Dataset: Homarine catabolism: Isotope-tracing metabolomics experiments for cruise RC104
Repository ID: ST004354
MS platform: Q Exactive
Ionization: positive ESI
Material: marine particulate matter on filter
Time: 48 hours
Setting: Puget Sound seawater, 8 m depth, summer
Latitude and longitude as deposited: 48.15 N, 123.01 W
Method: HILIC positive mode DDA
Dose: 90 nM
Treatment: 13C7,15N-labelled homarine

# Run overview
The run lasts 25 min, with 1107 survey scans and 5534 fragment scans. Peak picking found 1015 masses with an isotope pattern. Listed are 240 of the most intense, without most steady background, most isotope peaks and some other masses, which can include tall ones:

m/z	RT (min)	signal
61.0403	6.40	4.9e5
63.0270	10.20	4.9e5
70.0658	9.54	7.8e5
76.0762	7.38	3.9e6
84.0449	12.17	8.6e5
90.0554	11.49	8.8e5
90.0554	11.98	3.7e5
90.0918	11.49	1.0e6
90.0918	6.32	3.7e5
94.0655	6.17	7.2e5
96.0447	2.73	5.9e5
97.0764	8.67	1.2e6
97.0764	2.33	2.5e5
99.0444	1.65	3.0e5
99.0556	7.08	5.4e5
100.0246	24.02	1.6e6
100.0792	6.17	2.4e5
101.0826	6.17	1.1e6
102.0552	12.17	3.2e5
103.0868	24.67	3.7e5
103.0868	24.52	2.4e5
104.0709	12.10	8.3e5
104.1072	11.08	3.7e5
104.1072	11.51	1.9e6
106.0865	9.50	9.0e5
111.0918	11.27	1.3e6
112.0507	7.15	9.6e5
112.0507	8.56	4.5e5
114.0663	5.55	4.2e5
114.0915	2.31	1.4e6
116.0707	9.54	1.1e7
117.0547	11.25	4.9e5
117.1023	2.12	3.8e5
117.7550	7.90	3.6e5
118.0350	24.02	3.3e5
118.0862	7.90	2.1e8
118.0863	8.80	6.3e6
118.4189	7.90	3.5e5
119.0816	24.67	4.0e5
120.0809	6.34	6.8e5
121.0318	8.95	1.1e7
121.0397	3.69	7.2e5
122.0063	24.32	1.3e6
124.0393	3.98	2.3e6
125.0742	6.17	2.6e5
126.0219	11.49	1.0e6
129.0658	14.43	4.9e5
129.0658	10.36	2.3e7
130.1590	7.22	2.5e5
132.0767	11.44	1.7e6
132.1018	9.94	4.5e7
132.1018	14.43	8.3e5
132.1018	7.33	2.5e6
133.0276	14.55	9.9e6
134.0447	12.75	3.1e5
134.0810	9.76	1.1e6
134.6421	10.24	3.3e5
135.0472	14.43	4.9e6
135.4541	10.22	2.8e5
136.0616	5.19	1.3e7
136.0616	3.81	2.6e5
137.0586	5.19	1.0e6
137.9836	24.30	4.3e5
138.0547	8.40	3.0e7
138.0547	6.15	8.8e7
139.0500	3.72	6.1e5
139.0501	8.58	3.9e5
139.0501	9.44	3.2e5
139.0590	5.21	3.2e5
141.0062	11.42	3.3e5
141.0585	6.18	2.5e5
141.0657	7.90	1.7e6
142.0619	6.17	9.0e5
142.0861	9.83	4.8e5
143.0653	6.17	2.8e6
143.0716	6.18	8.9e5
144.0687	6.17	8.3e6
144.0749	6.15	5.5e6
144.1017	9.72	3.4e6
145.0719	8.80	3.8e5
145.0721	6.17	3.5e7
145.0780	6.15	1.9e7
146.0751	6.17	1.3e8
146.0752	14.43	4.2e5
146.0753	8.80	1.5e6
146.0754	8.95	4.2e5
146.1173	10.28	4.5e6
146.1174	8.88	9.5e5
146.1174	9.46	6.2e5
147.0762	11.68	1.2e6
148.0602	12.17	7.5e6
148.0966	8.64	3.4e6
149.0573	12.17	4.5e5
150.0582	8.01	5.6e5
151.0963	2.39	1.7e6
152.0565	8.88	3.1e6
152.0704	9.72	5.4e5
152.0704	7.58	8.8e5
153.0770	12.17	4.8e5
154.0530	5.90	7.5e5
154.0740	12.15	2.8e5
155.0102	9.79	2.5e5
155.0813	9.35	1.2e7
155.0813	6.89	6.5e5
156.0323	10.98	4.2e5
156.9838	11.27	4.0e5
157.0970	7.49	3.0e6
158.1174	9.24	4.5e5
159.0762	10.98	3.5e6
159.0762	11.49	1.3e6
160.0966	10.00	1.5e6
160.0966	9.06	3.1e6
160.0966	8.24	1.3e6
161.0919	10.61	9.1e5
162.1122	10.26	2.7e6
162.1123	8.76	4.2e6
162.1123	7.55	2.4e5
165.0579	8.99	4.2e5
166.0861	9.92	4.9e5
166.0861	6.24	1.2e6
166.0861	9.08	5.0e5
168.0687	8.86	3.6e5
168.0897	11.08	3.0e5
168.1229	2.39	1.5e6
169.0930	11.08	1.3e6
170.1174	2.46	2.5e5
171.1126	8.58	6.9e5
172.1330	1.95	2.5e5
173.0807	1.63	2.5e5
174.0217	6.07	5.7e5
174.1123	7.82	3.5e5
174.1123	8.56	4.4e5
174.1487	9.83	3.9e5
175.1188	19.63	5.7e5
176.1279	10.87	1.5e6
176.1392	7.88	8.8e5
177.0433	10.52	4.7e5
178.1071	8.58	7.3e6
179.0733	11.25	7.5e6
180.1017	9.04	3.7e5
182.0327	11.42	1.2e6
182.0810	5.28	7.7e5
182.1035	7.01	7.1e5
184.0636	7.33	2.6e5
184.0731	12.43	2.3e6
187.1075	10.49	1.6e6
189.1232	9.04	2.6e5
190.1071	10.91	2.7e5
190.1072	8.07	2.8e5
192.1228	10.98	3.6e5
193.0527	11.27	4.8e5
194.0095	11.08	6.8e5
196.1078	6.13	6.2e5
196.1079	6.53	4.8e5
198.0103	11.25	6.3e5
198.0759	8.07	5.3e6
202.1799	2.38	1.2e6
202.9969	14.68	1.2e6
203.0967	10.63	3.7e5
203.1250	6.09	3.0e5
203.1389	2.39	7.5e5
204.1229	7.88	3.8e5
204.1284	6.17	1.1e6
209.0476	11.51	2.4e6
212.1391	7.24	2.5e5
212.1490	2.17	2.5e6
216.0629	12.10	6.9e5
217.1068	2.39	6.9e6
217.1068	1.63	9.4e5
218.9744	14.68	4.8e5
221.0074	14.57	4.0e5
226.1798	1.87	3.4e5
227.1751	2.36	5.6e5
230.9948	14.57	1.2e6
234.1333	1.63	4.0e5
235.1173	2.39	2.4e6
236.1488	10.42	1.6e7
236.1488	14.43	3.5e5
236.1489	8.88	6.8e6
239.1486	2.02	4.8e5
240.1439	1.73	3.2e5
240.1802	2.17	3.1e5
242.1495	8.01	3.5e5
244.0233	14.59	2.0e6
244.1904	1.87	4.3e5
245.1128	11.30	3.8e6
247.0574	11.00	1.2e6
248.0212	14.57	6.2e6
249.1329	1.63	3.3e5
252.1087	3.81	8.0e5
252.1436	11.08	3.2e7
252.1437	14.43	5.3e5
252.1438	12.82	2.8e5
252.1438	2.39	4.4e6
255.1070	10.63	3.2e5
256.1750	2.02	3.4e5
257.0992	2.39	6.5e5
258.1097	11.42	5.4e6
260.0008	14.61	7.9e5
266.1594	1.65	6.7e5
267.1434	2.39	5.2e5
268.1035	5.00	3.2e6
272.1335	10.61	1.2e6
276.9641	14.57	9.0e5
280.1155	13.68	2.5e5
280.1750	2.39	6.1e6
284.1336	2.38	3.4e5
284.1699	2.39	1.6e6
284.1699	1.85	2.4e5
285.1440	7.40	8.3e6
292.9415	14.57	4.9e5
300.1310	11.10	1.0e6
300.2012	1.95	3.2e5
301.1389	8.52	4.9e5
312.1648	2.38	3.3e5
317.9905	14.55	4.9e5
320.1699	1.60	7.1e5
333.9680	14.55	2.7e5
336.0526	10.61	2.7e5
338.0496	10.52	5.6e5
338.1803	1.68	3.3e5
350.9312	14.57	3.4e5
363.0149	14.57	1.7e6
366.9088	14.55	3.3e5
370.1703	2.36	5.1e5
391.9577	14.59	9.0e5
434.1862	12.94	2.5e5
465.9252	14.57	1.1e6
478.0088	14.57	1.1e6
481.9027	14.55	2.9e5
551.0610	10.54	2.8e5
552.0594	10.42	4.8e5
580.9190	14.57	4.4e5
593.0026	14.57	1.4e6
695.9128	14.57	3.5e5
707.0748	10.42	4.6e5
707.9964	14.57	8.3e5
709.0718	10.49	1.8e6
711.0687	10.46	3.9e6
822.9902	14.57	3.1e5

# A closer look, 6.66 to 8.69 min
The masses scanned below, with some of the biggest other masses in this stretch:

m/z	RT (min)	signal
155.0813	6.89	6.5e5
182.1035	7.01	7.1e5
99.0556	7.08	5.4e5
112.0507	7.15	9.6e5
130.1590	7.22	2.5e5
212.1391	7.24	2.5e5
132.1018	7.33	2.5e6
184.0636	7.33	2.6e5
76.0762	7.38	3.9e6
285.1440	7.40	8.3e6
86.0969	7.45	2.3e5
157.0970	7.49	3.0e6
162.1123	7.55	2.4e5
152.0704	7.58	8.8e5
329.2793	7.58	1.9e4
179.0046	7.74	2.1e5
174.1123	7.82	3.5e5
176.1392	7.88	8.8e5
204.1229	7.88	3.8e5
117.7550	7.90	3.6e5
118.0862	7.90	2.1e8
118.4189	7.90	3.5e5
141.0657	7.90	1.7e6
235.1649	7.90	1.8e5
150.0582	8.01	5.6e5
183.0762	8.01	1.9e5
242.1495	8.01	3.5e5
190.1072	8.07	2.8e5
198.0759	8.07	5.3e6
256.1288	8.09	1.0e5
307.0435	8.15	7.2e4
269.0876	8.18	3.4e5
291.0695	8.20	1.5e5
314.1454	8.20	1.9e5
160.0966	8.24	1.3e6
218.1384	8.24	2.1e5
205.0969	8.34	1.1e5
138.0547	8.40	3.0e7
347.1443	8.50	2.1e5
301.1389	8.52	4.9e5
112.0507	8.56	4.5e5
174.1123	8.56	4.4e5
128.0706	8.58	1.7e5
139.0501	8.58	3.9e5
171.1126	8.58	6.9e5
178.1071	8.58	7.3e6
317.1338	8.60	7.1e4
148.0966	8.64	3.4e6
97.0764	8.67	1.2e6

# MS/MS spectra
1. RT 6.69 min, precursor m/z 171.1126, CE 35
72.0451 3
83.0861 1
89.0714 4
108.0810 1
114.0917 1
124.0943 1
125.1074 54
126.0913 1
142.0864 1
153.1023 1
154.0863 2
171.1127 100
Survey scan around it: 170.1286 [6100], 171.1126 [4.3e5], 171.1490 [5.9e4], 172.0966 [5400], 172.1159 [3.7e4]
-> Likely formula C8H14N2O2 ([M+H]+, ion C8H15N2O2+). Estimated probability 0.85.
Annotated peaks:
171.1127 precursor
125.1074 C7H13N2+ loss of CH2O2
89.0714 C3H9N2O+ loss of C5H6O
72.0451 C3H6NO+ loss of C5H9NO

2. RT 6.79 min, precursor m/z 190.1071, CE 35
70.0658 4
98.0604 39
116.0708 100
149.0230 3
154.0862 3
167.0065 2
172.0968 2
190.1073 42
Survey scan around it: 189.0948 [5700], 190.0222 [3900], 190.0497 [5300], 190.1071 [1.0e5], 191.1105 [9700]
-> Composition C8H16NO4+; not identified further. Estimated probability 1.00. Likely class: Carboxylic acids and derivatives.
Annotated peaks:
190.1073 precursor
116.0708 C5H10NO2+ loss of C3H6O2
98.0604 C5H8NO+ loss of C3H8O3
70.0658 C4H8N+

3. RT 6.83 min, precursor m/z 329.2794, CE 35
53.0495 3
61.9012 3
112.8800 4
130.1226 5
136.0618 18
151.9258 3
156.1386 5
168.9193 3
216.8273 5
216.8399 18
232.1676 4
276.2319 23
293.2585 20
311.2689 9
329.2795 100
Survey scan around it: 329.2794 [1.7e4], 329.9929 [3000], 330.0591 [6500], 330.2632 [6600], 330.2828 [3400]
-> Composition C18H37N2O3+; not identified further. This scan alone may not settle the call.

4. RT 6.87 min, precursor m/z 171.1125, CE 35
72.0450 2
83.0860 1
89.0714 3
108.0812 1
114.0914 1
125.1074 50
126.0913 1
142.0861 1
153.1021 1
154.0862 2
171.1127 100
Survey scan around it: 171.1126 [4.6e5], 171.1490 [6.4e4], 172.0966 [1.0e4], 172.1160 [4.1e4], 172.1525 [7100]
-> Likely formula C8H14N2O2 ([M+H]+, ion C8H15N2O2+). Estimated probability 0.85.
Annotated peaks:
171.1127 precursor
125.1074 C7H13N2+ loss of CH2O2
89.0714 C3H9N2O+ loss of C5H6O
72.0450 C3H6NO+ loss of C5H9NO

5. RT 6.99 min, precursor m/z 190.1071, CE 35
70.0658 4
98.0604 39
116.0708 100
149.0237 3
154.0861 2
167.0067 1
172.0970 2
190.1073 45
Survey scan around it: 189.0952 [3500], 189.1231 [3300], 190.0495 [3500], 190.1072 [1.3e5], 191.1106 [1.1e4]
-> Composition C8H16NO4+; not identified further. Estimated probability 1.00.
Annotated peaks:
190.1073 precursor
116.0708 C5H10NO2+ loss of C3H6O2
98.0604 C5H8NO+ loss of C3H8O3
70.0658 C4H8N+

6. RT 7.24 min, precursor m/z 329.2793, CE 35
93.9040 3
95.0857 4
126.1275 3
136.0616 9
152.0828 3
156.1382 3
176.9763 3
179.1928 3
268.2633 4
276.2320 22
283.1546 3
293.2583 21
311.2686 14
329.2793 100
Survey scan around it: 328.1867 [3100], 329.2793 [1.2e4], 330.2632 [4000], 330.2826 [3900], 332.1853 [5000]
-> Composition C18H37N2O3+; not identified further.

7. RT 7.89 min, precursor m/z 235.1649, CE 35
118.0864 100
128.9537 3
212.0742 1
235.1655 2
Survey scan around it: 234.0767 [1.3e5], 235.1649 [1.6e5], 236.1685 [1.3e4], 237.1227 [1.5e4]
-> Composition C10H23N2O4+; not identified further. Estimated probability 0.95.
Annotated peaks:
235.1655 precursor
118.0864 C5H12NO2+

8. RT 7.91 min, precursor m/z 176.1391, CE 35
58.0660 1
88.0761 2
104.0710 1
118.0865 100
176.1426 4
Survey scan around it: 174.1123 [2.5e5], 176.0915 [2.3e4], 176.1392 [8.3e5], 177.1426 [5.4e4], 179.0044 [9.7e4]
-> Composition C7H18N3O2+; not identified further. Estimated probability 0.96.
Candidates, with the chance of each:
18% 3-[bis(2-hydroxyethyl)amino]propanimidamide, N=C(N)CCN(CCO)CCO as [M+H]+
4% 3-[Bis(2-hydroxyethyl)amino]propanenitrile, N#CCCN(CCO)CCO as [M+NH4]+
78% something else
Annotated peaks:
118.0865 C5H12NO2+ loss of C2H6N2

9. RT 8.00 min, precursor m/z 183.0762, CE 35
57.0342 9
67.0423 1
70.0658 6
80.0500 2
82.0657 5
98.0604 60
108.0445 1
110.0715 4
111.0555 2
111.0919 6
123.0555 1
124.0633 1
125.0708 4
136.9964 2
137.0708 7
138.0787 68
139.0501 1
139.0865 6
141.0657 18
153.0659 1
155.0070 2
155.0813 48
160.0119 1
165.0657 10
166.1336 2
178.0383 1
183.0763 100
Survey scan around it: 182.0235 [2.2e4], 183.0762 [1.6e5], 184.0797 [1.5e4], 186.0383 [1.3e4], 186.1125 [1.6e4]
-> Composition C8H11N2O3+; not identified further. Estimated probability 0.98.
Annotated peaks:
183.0763 precursor
165.0657 C8H9N2O2+ loss of H2O
155.0813 C7H11N2O2+ loss of CO
141.0657 C6H9N2O2+ loss of C2H2O
139.0865 C7H11N2O+ loss of CO2
138.0787 C7H10N2O+•
137.0708 C7H9N2O+ loss of CH2O2
125.0708 C6H9N2O+ loss of C2H2O2
111.0919 C6H11N2+ loss of C2O3
98.0604 C5H8NO+ loss of C3H3NO2
82.0657 C5H8N+
70.0658 C4H8N+
57.0342 C3H5O+

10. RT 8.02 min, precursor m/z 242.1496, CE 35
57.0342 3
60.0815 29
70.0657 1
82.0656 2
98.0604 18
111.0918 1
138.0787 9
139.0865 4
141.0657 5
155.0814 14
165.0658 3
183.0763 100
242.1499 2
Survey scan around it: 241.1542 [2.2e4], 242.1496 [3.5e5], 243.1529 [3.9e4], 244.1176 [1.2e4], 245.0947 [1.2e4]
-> Level 4: C11H19N3O3 | [M+H]+.
Annotated peaks:
242.1499 precursor
183.0763 C8H11N2O3+ loss of C3H9N
155.0814 C7H11N2O2+ loss of C4H9NO
141.0657 C6H9N2O2+
98.0604 C5H8NO+
60.0815 C3H10N+

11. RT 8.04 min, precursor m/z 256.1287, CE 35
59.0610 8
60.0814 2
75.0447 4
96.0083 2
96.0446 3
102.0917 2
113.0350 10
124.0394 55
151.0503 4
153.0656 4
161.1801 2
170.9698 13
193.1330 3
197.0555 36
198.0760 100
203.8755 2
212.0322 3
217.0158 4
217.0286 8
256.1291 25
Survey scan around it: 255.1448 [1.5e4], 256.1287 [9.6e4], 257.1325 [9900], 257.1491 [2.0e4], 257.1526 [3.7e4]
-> Level 4: C11H17N3O4 | [M+H]+.
Annotated peaks:
256.1291 precursor
198.0760 C9H12NO4+ loss of C2H6N2
197.0555 C8H9N2O4+ loss of C3H9N
153.0656 C7H9N2O2+
151.0503 C7H7N2O2+
124.0394 C6H6NO2+
113.0350 C4H5N2O2+
59.0610 C2H7N2+

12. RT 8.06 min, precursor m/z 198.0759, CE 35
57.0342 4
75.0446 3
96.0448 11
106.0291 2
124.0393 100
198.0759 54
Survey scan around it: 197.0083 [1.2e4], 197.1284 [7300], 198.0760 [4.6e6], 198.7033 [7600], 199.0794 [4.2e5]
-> Composition C9H12NO4+; not identified further. Estimated probability 0.99.
Annotated peaks:
198.0759 precursor
124.0393 C6H6NO2+ loss of C3H6O2
96.0448 C5H6NO+
57.0342 C3H5O+

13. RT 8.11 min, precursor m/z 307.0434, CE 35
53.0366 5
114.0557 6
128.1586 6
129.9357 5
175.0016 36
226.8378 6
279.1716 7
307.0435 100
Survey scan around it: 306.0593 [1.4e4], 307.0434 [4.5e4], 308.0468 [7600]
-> Composition C10H12KN4O5+; not identified further. This ion alone may not settle the call. Estimated probability 0.98.
Annotated peaks:
307.0435 precursor
175.0016 C5H4KN4O+
114.0557 C5H8NO2+

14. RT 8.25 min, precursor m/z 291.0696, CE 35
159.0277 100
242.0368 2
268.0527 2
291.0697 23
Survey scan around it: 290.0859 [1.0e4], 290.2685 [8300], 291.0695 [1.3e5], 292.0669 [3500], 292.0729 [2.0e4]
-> Appears at about the same time as scan 13, and the two masses fit one molecule, C10H12N4O5, as [M+K]+ there and [M+Na]+ here. [M+Na]+ of C10H12N4O5; a weak lead is Inosine, O=c1nc[nH]c2c1ncn2C1OC(CO)C(O)C1O or something close to it. Estimated probability 0.52.
Candidates for C10H12N4O5 [M+Na]+, with the chance of each:
48% Inosine, O=c1nc[nH]c2c1ncn2C1OC(CO)C(O)C1O
52% something else
Annotated peaks:
291.0697 precursor
159.0277 C5H4N4NaO+

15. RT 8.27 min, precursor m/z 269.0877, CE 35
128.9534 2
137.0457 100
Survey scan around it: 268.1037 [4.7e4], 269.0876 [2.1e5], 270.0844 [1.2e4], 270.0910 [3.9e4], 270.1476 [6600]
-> Comes out with scan 14, and together they fit one molecule, C10H12N4O5, as [M+Na]+ there and [M+H]+ here. So this ion is probably C10H13N4O5+.
Candidates for C10H12N4O5 [M+H]+, with the chance of each:
7% Inosine, O=c1nc[nH]c2c1ncn2C1OC(CO)C(O)C1O
6% Allopurinol riboside, OCC1OC(n2ncc3c(O)ncnc32)C(O)C1O
87% something else
Annotated peaks:
137.0457 C5H5N4O+

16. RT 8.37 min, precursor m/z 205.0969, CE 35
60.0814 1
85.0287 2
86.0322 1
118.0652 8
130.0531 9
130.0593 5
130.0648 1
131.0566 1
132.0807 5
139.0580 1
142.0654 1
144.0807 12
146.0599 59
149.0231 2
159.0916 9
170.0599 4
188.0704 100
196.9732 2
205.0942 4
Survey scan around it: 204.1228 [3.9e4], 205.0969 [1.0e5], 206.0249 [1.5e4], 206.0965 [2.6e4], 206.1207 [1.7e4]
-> Neutral formula C11H12N2O2 ([M+H]+); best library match Tryptophan, SMILES NC(Cc1c[nH]c2ccccc12)C(=O)O. The spectrum does not separate it from O=C(O)CNCc1c[nH]c2ccccc12.
Annotated peaks:
188.0704 C11H10NO2+ loss of NH3
170.0599 C11H8NO+ loss of H2O + NH3
159.0916 C10H11N2+ loss of CH2O2
146.0599 C9H8NO+ loss of C2H5NO
144.0807 C10H10N+ loss of CH3NO2
142.0654 C10H8N+ loss of CH5NO2
132.0807 C9H10N+ loss of C2H3NO2
130.0648 C9H8N+ loss of C2H5NO2
118.0652 C8H8N+ loss of C3H5NO2

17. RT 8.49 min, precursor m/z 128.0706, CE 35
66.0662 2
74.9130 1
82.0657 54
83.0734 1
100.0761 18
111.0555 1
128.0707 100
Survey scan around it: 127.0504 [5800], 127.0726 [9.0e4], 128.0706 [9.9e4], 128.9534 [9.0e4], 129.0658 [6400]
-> Composition C6H10NO2+; not identified further. Estimated probability 1.00.
Candidates, with the chance of each:
31% O=C(O)C1=NCCCC1 as [M+H]+
7% Isoguvacine, O=C(O)C1=CCNCC1 as [M+H]+
4% O=C(O)C1CCC(O)CN1 as [M+H-H2O]+
4% 4-Methylene-proline, C=C1CNC(C(=O)O)C1 as [M+H]+
54% something else
Annotated peaks:
128.0707 precursor
100.0761 C5H10NO+ loss of CO
82.0657 C5H8N+ loss of CH2O2

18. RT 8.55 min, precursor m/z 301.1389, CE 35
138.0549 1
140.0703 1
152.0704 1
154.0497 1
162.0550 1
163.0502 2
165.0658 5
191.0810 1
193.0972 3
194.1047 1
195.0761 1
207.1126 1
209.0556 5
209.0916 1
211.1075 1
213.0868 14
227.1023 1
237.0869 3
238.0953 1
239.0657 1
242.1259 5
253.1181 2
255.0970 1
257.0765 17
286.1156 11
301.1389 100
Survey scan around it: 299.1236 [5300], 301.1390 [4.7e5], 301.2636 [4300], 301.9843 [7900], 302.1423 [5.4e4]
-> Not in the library, but it fragments like a known compound (CCC=NC1=C(OC)C(=NCC(=O)O)CC(O)(CO)C1) offset by +15.9949 = +O. (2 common, 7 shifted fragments) Formula C13H20N2O6, [M+H]+. The link is tentative.
Annotated peaks:
301.1389 precursor
286.1156 C12H18N2O6+•
257.0765 C10H13N2O6+ loss of C3H8
242.1259 C11H18N2O4+•
227.1023 C10H15N2O4+ loss of C3H6O2
213.0868 C9H13N2O4+ loss of C4H8O2
211.1075 C10H15N2O3+ loss of C3H6O3
209.0916 C10H13N2O3+ loss of C3H8O3
193.0972 C10H13N2O2+
154.0497 C7H8NO3+
138.0549 C7H8NO2+

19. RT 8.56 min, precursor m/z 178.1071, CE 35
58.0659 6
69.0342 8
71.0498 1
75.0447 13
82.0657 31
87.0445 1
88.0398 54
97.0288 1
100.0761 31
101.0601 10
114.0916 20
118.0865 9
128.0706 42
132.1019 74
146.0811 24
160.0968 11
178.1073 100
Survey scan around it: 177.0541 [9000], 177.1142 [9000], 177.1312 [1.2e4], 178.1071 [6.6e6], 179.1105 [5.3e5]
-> Likely formula C7H15NO4 ([M+H]+, ion C7H16NO4+). Estimated probability 0.99. Likely class: Carboxylic acids and derivatives.
Annotated peaks:
178.1073 precursor
160.0968 C7H14NO3+ loss of H2O
146.0811 C6H12NO3+ loss of CH4O
132.1019 C6H14NO2+ loss of CH2O2
128.0706 C6H10NO2+
118.0865 C5H12NO2+ loss of C2H4O2
114.0916 C6H12NO+ loss of CH2O2 + H2O
101.0601 C5H9O2+ loss of C2H7NO2
100.0761 C5H10NO+ loss of C2H6O3
88.0398 C3H6NO2+ loss of C4H10O2
82.0657 C5H8N+
75.0447 C3H7O2+
69.0342 C4H5O+
58.0659 C3H8N+

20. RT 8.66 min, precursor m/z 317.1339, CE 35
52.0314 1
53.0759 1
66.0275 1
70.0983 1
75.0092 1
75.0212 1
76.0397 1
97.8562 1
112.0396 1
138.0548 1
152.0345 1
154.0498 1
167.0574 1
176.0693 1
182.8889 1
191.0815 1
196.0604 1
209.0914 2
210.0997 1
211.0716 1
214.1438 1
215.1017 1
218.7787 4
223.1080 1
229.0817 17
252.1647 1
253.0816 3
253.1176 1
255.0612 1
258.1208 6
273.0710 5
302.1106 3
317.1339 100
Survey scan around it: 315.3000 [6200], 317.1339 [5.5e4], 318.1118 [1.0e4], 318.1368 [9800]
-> Likely formula C13H20N2O7 ([M+H]+, ion C13H21N2O7+). Estimated probability 0.92. Likely class: Carboxylic acids and derivatives.
Candidates for C13H20N2O7 [M+H]+, with the chance of each:
13% COC1=C(NCC(=O)O)CC(O)(CO)CC1=NC=C(O)CO (in silico)
4% COC1=C(NC(C)C(=O)O)CC(O)(CO)CC1=NCC(=O)O (in silico)
3% COC1=C(NC(CO)C(=O)O)CC(CO)CC1=NCC(=O)O
80% something else
Annotated peaks:
317.1339 precursor
302.1106 C12H18N2O7+•
258.1208 C11H18N2O5+•
255.0612 C10H11N2O6+
253.0816 C11H13N2O5+
229.0817 C9H13N2O5+ loss of C4H8O2
223.1080 C11H15N2O3+ loss of C2H6O4
214.1438 C11H20NO3+
211.0716 C9H11N2O4+
196.0604 C9H10NO4+
191.0815 C10H11N2O2+
154.0498 C7H8NO3+
152.0345 C7H6NO3+
138.0548 C7H8NO2+
112.0396 C5H6NO2+
76.0397 C2H6NO2+

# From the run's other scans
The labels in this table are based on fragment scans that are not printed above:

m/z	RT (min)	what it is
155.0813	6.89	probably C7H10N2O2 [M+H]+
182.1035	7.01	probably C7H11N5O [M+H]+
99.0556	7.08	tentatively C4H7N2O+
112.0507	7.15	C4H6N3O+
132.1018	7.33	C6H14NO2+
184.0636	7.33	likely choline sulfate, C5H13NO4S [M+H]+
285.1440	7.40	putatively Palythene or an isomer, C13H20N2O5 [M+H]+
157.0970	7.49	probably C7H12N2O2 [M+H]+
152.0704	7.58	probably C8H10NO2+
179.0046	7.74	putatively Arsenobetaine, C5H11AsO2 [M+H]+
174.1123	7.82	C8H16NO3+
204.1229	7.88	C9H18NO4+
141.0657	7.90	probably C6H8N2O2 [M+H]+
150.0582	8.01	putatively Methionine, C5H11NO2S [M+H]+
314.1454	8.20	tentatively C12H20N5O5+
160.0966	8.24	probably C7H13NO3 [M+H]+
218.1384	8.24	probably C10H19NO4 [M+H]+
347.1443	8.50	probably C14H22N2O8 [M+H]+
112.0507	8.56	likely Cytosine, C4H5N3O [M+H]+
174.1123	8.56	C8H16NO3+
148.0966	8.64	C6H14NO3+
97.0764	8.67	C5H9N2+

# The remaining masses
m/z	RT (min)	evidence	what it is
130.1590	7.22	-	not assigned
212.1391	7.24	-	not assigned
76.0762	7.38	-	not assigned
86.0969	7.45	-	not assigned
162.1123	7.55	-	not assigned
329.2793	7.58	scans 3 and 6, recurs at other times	probably C18H37N2O3+ (perhaps background, or a peak's tail)
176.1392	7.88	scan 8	C7H18N3O2+
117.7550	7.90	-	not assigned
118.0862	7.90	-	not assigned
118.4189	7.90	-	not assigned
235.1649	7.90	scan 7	C10H23N2O4+
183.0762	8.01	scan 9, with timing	C8H11N2O3+, probably an in-source fragment of the molecule that gives 242.1495 (C11H19N3O3)
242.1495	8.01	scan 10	probably C11H19N3O3 [M+H]+
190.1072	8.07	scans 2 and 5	C8H16NO4+
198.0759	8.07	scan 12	C9H12NO4+
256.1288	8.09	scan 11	probably C11H17N3O4 [M+H]+
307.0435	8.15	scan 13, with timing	probably [M+K]+ of the molecule that gives 291.0695 (tentatively Inosine or an isomer)
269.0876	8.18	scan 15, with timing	probably [M+H]+ of the molecule that gives 291.0695 (tentatively Inosine or an isomer)
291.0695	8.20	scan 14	tentatively Inosine or an isomer, C10H12N4O5 [M+Na]+
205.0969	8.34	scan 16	putatively Tryptophan or an isomer, C11H12N2O2 [M+H]+
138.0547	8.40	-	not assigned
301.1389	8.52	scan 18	probably C13H20N2O6 [M+H]+
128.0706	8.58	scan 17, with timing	C6H10NO2+, probably an in-source fragment of the molecule that gives 178.1071 (C7H15NO4)
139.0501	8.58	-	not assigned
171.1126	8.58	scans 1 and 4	probably C8H14N2O2 [M+H]+
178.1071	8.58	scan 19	probably C7H15NO4 [M+H]+
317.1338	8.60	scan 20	probably C13H20N2O7 [M+H]+

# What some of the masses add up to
- At 8.01 min, 2 masses probably come from one molecule, C11H19N3O3: 242.1495 [M+H]+ and 183.0762 fragment.
- At 8.20 min, 3 masses probably come from one molecule, tentatively Inosine or an isomer (C10H12N4O5): 291.0695 [M+Na]+, 269.0876 [M+H]+ and 307.0435 [M+K]+.
- At 8.58 min, 2 masses probably come from one molecule, C7H15NO4: 178.1071 [M+H]+ and 128.0706 fragment.